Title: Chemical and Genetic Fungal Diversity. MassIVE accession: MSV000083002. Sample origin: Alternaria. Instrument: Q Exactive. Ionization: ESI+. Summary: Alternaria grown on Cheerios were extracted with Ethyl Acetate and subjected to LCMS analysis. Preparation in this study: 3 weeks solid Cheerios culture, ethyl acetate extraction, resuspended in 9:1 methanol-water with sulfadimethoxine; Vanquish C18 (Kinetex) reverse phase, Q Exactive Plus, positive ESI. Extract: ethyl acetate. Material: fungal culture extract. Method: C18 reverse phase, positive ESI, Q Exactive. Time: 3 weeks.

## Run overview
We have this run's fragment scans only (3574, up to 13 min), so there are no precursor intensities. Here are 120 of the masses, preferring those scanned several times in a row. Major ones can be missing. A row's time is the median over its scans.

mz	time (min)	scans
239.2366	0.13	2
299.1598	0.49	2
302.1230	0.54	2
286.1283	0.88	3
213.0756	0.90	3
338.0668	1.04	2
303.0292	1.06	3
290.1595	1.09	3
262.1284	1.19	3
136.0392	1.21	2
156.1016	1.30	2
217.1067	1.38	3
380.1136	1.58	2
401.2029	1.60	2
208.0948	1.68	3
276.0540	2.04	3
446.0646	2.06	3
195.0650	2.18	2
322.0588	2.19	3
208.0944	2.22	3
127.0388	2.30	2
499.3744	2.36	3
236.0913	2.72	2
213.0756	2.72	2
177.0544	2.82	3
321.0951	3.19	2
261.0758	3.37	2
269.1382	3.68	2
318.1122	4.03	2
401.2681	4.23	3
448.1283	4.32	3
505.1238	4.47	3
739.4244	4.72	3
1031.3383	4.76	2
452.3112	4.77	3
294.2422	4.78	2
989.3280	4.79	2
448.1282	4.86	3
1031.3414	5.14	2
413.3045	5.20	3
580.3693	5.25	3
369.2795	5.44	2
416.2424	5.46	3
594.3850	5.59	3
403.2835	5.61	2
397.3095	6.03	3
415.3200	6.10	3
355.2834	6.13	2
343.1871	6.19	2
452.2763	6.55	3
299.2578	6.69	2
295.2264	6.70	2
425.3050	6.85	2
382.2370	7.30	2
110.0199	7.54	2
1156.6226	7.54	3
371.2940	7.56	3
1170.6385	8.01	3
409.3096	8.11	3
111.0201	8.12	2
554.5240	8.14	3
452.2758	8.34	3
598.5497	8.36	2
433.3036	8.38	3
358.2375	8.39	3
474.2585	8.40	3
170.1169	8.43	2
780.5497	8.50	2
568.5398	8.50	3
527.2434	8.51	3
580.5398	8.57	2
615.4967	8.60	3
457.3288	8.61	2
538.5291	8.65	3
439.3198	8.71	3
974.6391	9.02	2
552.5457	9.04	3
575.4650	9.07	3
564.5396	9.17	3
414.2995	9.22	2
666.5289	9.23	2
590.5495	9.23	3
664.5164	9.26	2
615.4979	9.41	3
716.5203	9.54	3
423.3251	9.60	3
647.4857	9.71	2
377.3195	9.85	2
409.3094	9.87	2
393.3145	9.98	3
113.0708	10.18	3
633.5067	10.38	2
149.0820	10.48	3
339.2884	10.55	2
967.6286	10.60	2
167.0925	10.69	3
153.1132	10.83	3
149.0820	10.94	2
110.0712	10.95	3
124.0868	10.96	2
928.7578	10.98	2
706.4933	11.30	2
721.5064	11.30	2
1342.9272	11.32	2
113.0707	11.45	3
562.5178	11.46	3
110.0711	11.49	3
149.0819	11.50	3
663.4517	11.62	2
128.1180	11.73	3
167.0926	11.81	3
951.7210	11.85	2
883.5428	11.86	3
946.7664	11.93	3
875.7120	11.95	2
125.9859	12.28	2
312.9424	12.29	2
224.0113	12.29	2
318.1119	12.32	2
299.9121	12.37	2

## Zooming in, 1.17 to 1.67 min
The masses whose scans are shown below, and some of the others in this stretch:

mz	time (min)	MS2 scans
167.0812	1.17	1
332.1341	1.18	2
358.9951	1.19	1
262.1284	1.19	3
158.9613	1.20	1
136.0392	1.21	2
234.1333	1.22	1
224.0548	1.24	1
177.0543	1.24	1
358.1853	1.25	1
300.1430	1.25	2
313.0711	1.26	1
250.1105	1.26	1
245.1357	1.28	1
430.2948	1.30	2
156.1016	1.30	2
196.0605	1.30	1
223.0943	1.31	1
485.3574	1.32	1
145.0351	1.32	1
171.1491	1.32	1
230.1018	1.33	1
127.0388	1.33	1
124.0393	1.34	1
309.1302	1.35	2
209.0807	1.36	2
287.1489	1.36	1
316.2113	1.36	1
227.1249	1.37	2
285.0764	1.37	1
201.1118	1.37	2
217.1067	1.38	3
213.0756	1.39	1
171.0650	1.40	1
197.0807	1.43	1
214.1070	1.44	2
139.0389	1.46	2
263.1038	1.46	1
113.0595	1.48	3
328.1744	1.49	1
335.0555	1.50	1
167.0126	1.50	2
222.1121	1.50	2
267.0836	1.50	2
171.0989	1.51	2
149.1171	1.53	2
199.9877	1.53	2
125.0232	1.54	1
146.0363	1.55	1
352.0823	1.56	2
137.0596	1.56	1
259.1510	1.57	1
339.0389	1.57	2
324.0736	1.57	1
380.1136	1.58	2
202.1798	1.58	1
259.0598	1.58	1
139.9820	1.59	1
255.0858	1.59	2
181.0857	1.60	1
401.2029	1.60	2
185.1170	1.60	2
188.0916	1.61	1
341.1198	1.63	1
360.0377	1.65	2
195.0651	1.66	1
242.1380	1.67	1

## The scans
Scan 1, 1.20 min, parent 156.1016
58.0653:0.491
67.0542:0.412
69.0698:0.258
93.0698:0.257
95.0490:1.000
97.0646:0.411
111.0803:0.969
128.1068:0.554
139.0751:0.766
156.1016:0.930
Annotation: Ion formula C8H14NO2+; adduct and structure open.
Peak assignments:
  67.0542 C5H7+
  69.0698 C5H9+
  93.0698 C7H9+
  95.0490 C6H7O+
  97.0646 C6H9O+
  111.0803 C7H11O+
  139.0751 C8H11O2+
  156.1016 precursor

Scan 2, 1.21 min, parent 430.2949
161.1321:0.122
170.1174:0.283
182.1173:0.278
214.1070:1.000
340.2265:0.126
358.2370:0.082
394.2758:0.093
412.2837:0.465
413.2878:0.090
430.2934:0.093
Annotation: Level 2: C26H39NO4 | [M+H]+ | CCC(C)c1c(O)c(C(=O)C2C3C(C)CC(C)CC3C=CC2C2(C)OC2C)c(O)n1C Isomers are not excluded.
Peak assignments:
  161.1321 C12H17+
  170.1174 C9H16NO2+
  182.1173 C10H16NO2+
  214.1070 C10H16NO4+
  340.2265 C22H30NO2+
  358.2370 C22H32NO3+
  412.2837 C26H38NO3+
  430.2934 precursor

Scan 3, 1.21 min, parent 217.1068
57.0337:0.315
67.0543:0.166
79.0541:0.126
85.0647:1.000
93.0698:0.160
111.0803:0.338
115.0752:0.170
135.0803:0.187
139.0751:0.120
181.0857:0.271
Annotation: Ion formula C10H17O5+; adduct and structure open.
Peak assignments:
  57.0337 C3H5O+
  67.0543 C5H7+
  79.0541 C6H7+
  85.0647 C5H9O+
  93.0698 C7H9+
  111.0803 C7H11O+
  115.0752 C6H11O2+
  135.0803 C9H11O+
  139.0751 C8H11O2+
  181.0857 C10H13O3+

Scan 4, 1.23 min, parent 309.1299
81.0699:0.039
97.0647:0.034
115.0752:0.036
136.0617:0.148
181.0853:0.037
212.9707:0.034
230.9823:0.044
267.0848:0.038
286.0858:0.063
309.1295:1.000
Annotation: Ion formula probably C14H22NaO6+. A better scan would help confirm this.

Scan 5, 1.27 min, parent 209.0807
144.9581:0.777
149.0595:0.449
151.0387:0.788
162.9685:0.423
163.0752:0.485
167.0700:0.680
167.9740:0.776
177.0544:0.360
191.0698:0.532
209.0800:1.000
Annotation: Precursor loses H2O to 191.0698, C2H2O to 167.0700, CH2O2 to 163.0752, C2H4O2 to 149.0595. No formula scored well. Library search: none.

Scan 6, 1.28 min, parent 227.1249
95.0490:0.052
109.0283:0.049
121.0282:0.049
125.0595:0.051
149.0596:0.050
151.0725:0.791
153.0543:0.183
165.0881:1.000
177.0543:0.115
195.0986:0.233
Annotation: Precursor loses CH4O to 195.0986. By mass alone: 153.0543 C8H9O3+. No formula scored well. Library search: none.

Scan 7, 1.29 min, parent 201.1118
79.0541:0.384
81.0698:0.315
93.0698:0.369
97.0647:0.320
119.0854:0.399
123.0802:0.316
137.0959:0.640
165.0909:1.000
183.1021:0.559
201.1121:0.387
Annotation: Ion formula C10H17O4+; adduct and structure open.
Peak assignments:
  79.0541 C6H7+
  81.0698 C6H9+
  93.0698 C7H9+
  97.0647 C6H9O+
  119.0854 C9H11+
  123.0802 C8H11O+
  137.0959 C9H13O+
  165.0909 C10H13O2+
  183.1021 C10H15O3+
  201.1121 precursor

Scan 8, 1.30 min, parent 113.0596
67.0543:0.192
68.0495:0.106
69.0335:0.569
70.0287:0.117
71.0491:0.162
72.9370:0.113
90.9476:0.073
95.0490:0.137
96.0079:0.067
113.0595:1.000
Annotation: Ion formula C6H9O2+; adduct and structure open.
Peak assignments:
  67.0543 C5H7+
  69.0335 C4H5O+
  71.0491 C4H7O+
  95.0490 C6H7O+
  113.0595 precursor
Chance of each structure for C6H10O3 [M+H-H2O]+:
  (Hydroxyethyl)methacrylate, C=C(C)C(=O)OCCO: 14%
  not listed: 86%

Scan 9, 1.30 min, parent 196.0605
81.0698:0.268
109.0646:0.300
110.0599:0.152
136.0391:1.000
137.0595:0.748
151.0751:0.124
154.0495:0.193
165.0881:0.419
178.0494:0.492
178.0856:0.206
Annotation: Likely formula C9H9NO4 ([M+H]+, ion C9H10NO4+).
Peak assignments:
  81.0698 C6H9+
  109.0646 C7H9O+
  110.0599 C6H8NO+
  136.0391 C7H6NO2+
  137.0595 C8H9O2+
  154.0495 C7H8NO3+
  178.0494 C9H8NO3+

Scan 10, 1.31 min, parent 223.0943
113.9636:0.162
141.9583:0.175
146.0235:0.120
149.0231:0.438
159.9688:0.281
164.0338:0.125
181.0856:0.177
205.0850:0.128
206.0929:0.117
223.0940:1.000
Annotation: Precursor loses H2O to 205.0850. No formula scored well. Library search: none.

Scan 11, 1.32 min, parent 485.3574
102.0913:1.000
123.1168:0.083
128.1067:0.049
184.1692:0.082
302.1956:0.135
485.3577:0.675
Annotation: [M+H]+ of C26H48N2O6, probably CC1(C)CC(OC(=O)CCC(=O)OC2CC(C)(C)N(CCO)C(C)(C)C2)CC(C)(C)N1CCO.
Peak assignments:
  102.0913 C5H12NO+
  123.1168 C9H15+
  128.1067 C7H14NO+
  184.1692 C11H22NO+
  302.1956 C15H28NO5+
  485.3577 precursor
Chance of each structure for C26H48N2O6 [M+H]+:
  CC1(C)CC(OC(=O)CCC(=O)OC2CC(C)(C)N(CCO)C(C)(C)C2)CC(C)(C)N1CCO: 72%
  CCON1C(C)(C)CC(OC(=O)CCC(=O)OC2CC(C)(C)N(OCC)C(C)(C)C2)CC1(C)C: 4%
  not listed: 24%

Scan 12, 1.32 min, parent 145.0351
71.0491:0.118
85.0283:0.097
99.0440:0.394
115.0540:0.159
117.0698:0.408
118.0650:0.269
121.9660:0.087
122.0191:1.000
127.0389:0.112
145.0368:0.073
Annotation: By mass alone: 99.0440 C5H7O2+, 85.0283 C4H5O2+, 71.0491 C4H7O+. No formula scored well. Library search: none.

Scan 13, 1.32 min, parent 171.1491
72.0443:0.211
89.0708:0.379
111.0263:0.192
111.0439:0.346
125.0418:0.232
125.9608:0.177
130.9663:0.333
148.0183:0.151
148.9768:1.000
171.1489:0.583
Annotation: Ion formula probably C9H19N2O+. A better scan would help confirm this. Much of the strong signal is not assigned to this ion.

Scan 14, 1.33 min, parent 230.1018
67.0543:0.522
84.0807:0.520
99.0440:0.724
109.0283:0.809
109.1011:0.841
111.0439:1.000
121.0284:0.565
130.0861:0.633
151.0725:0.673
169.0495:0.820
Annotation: Ion formula C10H16NO5+; adduct and structure open.
Peak assignments:
  67.0543 C5H7+
  99.0440 C5H7O2+
  109.0283 C6H5O2+
  109.1011 C8H13+
  111.0439 C6H7O2+
  121.0284 C7H5O2+
  169.0495 C8H9O4+

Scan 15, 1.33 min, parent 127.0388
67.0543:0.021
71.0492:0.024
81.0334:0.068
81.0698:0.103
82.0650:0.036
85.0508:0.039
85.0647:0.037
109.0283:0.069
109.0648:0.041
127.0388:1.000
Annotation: Ion formula C6H7O3+; adduct and structure open.

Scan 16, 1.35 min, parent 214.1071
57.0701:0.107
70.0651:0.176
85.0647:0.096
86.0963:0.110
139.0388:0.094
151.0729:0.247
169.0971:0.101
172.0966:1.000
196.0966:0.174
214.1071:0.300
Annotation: Ion formula C10H16NO4+; adduct and structure open.
Peak assignments:
  57.0701 C4H9+
  70.0651 C4H8N+
  85.0647 C5H9O+
  86.0963 C5H12N+
  139.0388 C7H7O3+
  172.0966 C8H14NO3+
  196.0966 C10H14NO3+
  214.1071 precursor

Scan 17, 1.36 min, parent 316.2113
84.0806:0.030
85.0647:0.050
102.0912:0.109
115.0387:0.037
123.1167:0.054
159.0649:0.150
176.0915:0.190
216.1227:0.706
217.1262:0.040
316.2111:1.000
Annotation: Tentatively COC(=O)CCC(=O)OCCN1C(C)(C)CC(O)CC1(C)C (C16H29NO5, [M+H]+).
Peak assignments:
  84.0806 C5H10N+
  85.0647 C5H9O+
  102.0912 C5H12NO+
  115.0387 C5H7O3+
  123.1167 C9H15+
  159.0649 C7H11O4+
  176.0915 C7H14NO4+
  216.1227 C10H18NO4+
  316.2111 precursor
Chance of each structure for C16H29NO5 [M+H]+:
  COC(=O)CCC(=O)OCCN1C(C)(C)CC(O)CC1(C)C: 66%
  C=C(CC(=O)OC)OOCCN1C(C)(C)CC(O)CC1(C)C: 6%
  COC(=O)CCC(=O)OCCN1C(C)(C)CCC(O)C1(C)C: 3%
  not listed: 25%

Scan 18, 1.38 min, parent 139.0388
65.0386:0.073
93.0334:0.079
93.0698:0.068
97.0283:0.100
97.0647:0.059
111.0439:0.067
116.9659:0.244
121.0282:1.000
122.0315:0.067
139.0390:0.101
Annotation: Ion formula C7H7O3+; adduct and structure open.
Peak assignments:
  65.0386 C5H5+
  93.0334 C6H5O+
  97.0283 C5H5O2+
  111.0439 C6H7O2+
  121.0282 C7H5O2+
  139.0390 precursor

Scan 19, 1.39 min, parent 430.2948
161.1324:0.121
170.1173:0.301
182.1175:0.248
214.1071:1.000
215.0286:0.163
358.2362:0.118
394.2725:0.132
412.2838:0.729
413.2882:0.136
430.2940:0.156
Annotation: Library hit: CCC(C)c1c(O)c(C(=O)C2C3C(C)CC(C)CC3C=CC2C2(C)OC2C)c(O)n1C; C26H39NO4; [M+H]+.
Peak assignments:
  161.1324 C12H17+
  170.1173 C9H16NO2+
  182.1175 C10H16NO2+
  214.1071 C10H16NO4+
  358.2362 C22H32NO3+
  394.2725 C26H36NO2+
  412.2838 C26H38NO3+
  430.2940 precursor

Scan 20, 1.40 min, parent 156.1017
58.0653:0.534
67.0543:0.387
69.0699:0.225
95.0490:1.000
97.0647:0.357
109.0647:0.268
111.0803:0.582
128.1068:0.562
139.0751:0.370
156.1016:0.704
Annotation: Ion formula C8H14NO2+; adduct and structure open.
Peak assignments:
  67.0543 C5H7+
  69.0699 C5H9+
  95.0490 C6H7O+
  97.0647 C6H9O+
  109.0647 C7H9O+
  111.0803 C7H11O+
  139.0751 C8H11O2+
  156.1016 precursor

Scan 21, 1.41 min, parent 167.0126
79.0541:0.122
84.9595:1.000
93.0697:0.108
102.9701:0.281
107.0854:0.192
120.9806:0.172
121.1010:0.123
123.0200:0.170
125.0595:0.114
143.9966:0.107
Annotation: Likely calcium adduct ion: CaC5H7N2O2+. A better scan would help confirm this.

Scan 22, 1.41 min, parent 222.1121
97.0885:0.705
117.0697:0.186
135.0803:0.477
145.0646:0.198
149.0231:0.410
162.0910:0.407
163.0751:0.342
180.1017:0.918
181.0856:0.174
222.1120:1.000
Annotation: Ion formula C12H16NO3+; adduct and structure open.
Peak assignments:
  117.0697 C9H9+
  135.0803 C9H11O+
  145.0646 C10H9O+
  149.0231 C8H5O3+
  162.0910 C10H12NO+
  163.0751 C10H11O2+
  180.1017 C10H14NO2+
  181.0856 C10H13O3+
  222.1120 precursor

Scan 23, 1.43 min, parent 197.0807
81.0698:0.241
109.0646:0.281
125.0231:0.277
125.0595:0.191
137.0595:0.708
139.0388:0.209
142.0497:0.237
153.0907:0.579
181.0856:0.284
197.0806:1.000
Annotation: Likely formula C10H12O4 ([M+H]+, ion C10H13O4+).
Peak assignments:
  81.0698 C6H9+
  109.0646 C7H9O+
  125.0231 C6H5O3+
  125.0595 C7H9O2+
  137.0595 C8H9O2+
  139.0388 C7H7O3+
  153.0907 C9H13O2+
  197.0806 precursor

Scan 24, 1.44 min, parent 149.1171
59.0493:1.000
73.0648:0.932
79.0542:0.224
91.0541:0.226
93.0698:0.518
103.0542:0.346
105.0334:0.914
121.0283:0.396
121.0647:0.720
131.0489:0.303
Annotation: Likely formula C7H16O3 ([M+H]+, ion C7H17O3+).

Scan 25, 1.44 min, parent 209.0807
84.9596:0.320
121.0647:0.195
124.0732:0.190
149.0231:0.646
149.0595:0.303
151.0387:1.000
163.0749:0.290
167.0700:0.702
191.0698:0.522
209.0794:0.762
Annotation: Level 4: C11H13O4+.
Peak assignments:
  121.0647 C8H9O+
  149.0231 C8H5O3+
  149.0595 C9H9O2+
  151.0387 C8H7O3+
  163.0749 C10H11O2+
  167.0700 C9H11O3+
  191.0698 C11H11O3+
  209.0794 precursor

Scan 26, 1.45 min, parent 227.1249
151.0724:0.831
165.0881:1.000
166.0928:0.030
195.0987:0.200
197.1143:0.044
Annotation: Precursor loses CH4O to 195.0987. Candidate ion formulas, none certain: C10H20NaO4+, score 0.08. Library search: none.

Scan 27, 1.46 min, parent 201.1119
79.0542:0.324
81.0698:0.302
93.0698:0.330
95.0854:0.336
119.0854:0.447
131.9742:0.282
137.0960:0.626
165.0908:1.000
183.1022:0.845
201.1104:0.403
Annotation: Ion formula C10H17O4+; adduct and structure open.
Peak assignments:
  79.0542 C6H7+
  81.0698 C6H9+
  93.0698 C7H9+
  95.0854 C7H11+
  119.0854 C9H11+
  137.0960 C9H13O+
  165.0908 C10H13O2+
  183.1022 C10H15O3+
  201.1104 precursor

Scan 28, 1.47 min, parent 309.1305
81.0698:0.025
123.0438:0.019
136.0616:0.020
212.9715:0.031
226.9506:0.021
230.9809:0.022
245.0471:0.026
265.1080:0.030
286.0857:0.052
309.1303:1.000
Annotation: Likely formula C14H22O6 ([M+Na]+, ion C14H22NaO6+). A better scan would help confirm this.
Peak assignments:
  81.0698 C6H9+
  123.0438 C7H7O2+
  309.1303 precursor

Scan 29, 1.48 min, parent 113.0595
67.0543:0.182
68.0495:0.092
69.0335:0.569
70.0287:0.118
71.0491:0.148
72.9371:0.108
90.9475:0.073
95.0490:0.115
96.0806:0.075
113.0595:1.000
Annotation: Ion formula C6H9O2+; adduct and structure open.
Peak assignments:
  67.0543 C5H7+
  69.0335 C4H5O+
  71.0491 C4H7O+
  95.0490 C6H7O+
  113.0595 precursor
Chance of each structure for C6H10O3 [M+H-H2O]+:
  (Hydroxyethyl)methacrylate, C=C(C)C(=O)OCCO: 14%
  not listed: 86%

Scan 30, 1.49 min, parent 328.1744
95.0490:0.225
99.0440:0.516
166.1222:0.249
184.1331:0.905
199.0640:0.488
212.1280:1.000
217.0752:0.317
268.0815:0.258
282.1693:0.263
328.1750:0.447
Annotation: Likely formula C16H25NO6 ([M+H]+, ion C16H26NO6+).
Peak assignments:
  95.0490 C6H7O+
  99.0440 C5H7O2+
  166.1222 C10H16NO+
  184.1331 C10H18NO2+
  212.1280 C11H18NO3+
  282.1693 C15H24NO4+
  328.1750 precursor

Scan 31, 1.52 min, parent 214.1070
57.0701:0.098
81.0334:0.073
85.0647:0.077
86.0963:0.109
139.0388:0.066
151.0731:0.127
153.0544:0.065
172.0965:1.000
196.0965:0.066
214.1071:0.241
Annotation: Ion formula C10H16NO4+; adduct and structure open.
Peak assignments:
  57.0701 C4H9+
  81.0334 C5H5O+
  85.0647 C5H9O+
  86.0963 C5H12N+
  139.0388 C7H7O3+
  153.0544 C8H9O3+
  172.0965 C8H14NO3+
  196.0965 C10H14NO3+
  214.1071 precursor

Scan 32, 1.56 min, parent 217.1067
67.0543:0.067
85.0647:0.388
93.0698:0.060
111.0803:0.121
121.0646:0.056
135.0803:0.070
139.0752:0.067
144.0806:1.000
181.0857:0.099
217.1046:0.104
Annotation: Likely formula C10H16O5 ([M+H]+, ion C10H17O5+). Much of the strong signal is not assigned to this ion.

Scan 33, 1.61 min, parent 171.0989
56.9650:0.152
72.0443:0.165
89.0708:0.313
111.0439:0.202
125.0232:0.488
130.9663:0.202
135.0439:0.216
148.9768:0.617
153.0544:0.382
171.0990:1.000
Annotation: Appears at about the same time as scan 24, and together they fit one molecule, C7H16O3, as [M+H]+ there and [M+Na]+ here. From this scan alone: By mass alone: 111.0439 C6H7O2+. No formula scored well. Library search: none.

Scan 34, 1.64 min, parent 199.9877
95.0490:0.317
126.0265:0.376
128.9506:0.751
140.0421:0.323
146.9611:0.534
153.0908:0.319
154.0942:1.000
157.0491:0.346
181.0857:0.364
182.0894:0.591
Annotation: Likely iron adduct ion: FeC5H8N2O3+. A better scan would help confirm this.

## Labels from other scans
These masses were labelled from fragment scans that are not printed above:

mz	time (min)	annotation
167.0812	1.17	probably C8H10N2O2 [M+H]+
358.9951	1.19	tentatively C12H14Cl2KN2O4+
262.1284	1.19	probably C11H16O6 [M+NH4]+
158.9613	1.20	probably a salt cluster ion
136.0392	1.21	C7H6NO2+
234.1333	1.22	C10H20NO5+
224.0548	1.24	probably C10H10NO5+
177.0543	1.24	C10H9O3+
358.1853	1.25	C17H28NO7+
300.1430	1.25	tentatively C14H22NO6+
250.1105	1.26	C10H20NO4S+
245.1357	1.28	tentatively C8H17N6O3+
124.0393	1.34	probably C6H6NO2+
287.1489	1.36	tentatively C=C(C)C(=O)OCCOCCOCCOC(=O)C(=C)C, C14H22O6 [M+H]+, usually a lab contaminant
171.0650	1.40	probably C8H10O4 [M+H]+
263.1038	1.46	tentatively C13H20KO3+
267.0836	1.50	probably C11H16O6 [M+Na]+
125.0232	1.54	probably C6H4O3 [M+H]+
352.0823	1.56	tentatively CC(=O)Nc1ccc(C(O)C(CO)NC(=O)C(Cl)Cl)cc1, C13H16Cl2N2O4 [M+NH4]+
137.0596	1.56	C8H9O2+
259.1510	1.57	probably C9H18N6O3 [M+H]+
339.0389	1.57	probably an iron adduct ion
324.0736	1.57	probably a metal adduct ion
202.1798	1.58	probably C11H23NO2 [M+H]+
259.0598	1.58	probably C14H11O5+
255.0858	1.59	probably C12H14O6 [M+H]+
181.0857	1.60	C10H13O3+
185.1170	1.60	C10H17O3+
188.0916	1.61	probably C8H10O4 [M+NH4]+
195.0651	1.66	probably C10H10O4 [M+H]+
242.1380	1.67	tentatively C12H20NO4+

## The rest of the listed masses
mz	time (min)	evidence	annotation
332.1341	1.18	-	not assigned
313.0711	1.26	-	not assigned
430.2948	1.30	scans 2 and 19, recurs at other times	putatively CCC(C)c1c(O)c(C(=O)C2C3C(C)CC(C)CC3C=CC2C2(C)OC2C)c(O)n1C, C26H39NO4 [M+H]+ (perhaps background, or a peak's tail)
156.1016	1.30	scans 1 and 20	C8H14NO2+
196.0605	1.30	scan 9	probably C9H9NO4 [M+H]+
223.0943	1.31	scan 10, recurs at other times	not assigned (perhaps background, or a peak's tail)
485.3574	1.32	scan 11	likely CC1(C)CC(OC(=O)CCC(=O)OC2CC(C)(C)N(CCO)C(C)(C)C2)CC(C)(C)N1CCO, C26H48N2O6 [M+H]+, usually a lab contaminant
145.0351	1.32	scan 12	not assigned
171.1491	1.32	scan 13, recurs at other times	tentatively C9H19N2O+ (the spectrum may be mixed) (perhaps background, or a peak's tail)
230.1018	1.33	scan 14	C10H16NO5+
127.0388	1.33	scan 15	probably C6H7O3+
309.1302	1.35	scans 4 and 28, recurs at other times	probably C14H22O6 [M+Na]+ (perhaps background, or a peak's tail)
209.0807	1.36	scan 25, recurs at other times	C11H13O4+ (perhaps background, or a peak's tail)
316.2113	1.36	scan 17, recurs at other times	tentatively COC(=O)CCC(=O)OCCN1C(C)(C)CC(O)CC1(C)C, C16H29NO5 [M+H]+, usually a lab contaminant (perhaps background, or a peak's tail)
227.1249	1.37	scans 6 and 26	not assigned
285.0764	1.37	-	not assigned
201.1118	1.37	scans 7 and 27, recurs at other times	C10H17O4+ (perhaps background, or a peak's tail)
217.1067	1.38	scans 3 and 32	probably C10H16O5 [M+H]+ (the spectrum may be mixed)
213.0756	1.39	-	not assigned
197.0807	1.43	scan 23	probably C10H12O4 [M+H]+
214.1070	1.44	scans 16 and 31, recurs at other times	C10H16NO4+ (perhaps background, or a peak's tail)
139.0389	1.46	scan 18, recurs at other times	C7H7O3+ (perhaps background, or a peak's tail)
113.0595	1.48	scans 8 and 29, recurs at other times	C6H9O2+ (perhaps background, or a peak's tail)
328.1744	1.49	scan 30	probably C16H25NO6 [M+H]+
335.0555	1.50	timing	probably [M+H]+ of the molecule that gives 352.0823 (tentatively CC(=O)Nc1ccc(C(O)C(CO)NC(=O)C(Cl)Cl)cc1)
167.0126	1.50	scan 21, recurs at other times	probably a calcium adduct ion (perhaps background, or a peak's tail)
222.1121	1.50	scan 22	C12H16NO3+
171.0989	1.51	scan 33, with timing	probably [M+Na]+ of the molecule that gives 149.1171 (C7H16O3)
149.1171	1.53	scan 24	probably C7H16O3 [M+H]+
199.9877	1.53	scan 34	probably an iron adduct ion
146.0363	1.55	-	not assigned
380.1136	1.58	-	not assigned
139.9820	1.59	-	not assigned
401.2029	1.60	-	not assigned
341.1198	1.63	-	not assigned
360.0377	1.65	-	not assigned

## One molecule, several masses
- At 1.53 min, 2 masses probably come from one molecule, C7H16O3: 149.1171 [M+H]+ and 171.0989 [M+Na]+.
- At 1.56 min, 2 masses probably come from one molecule, tentatively CC(=O)Nc1ccc(C(O)C(CO)NC(=O)C(Cl)Cl)cc1 (C13H16Cl2N2O4): 352.0823 [M+NH4]+ and 335.0555 [M+H]+.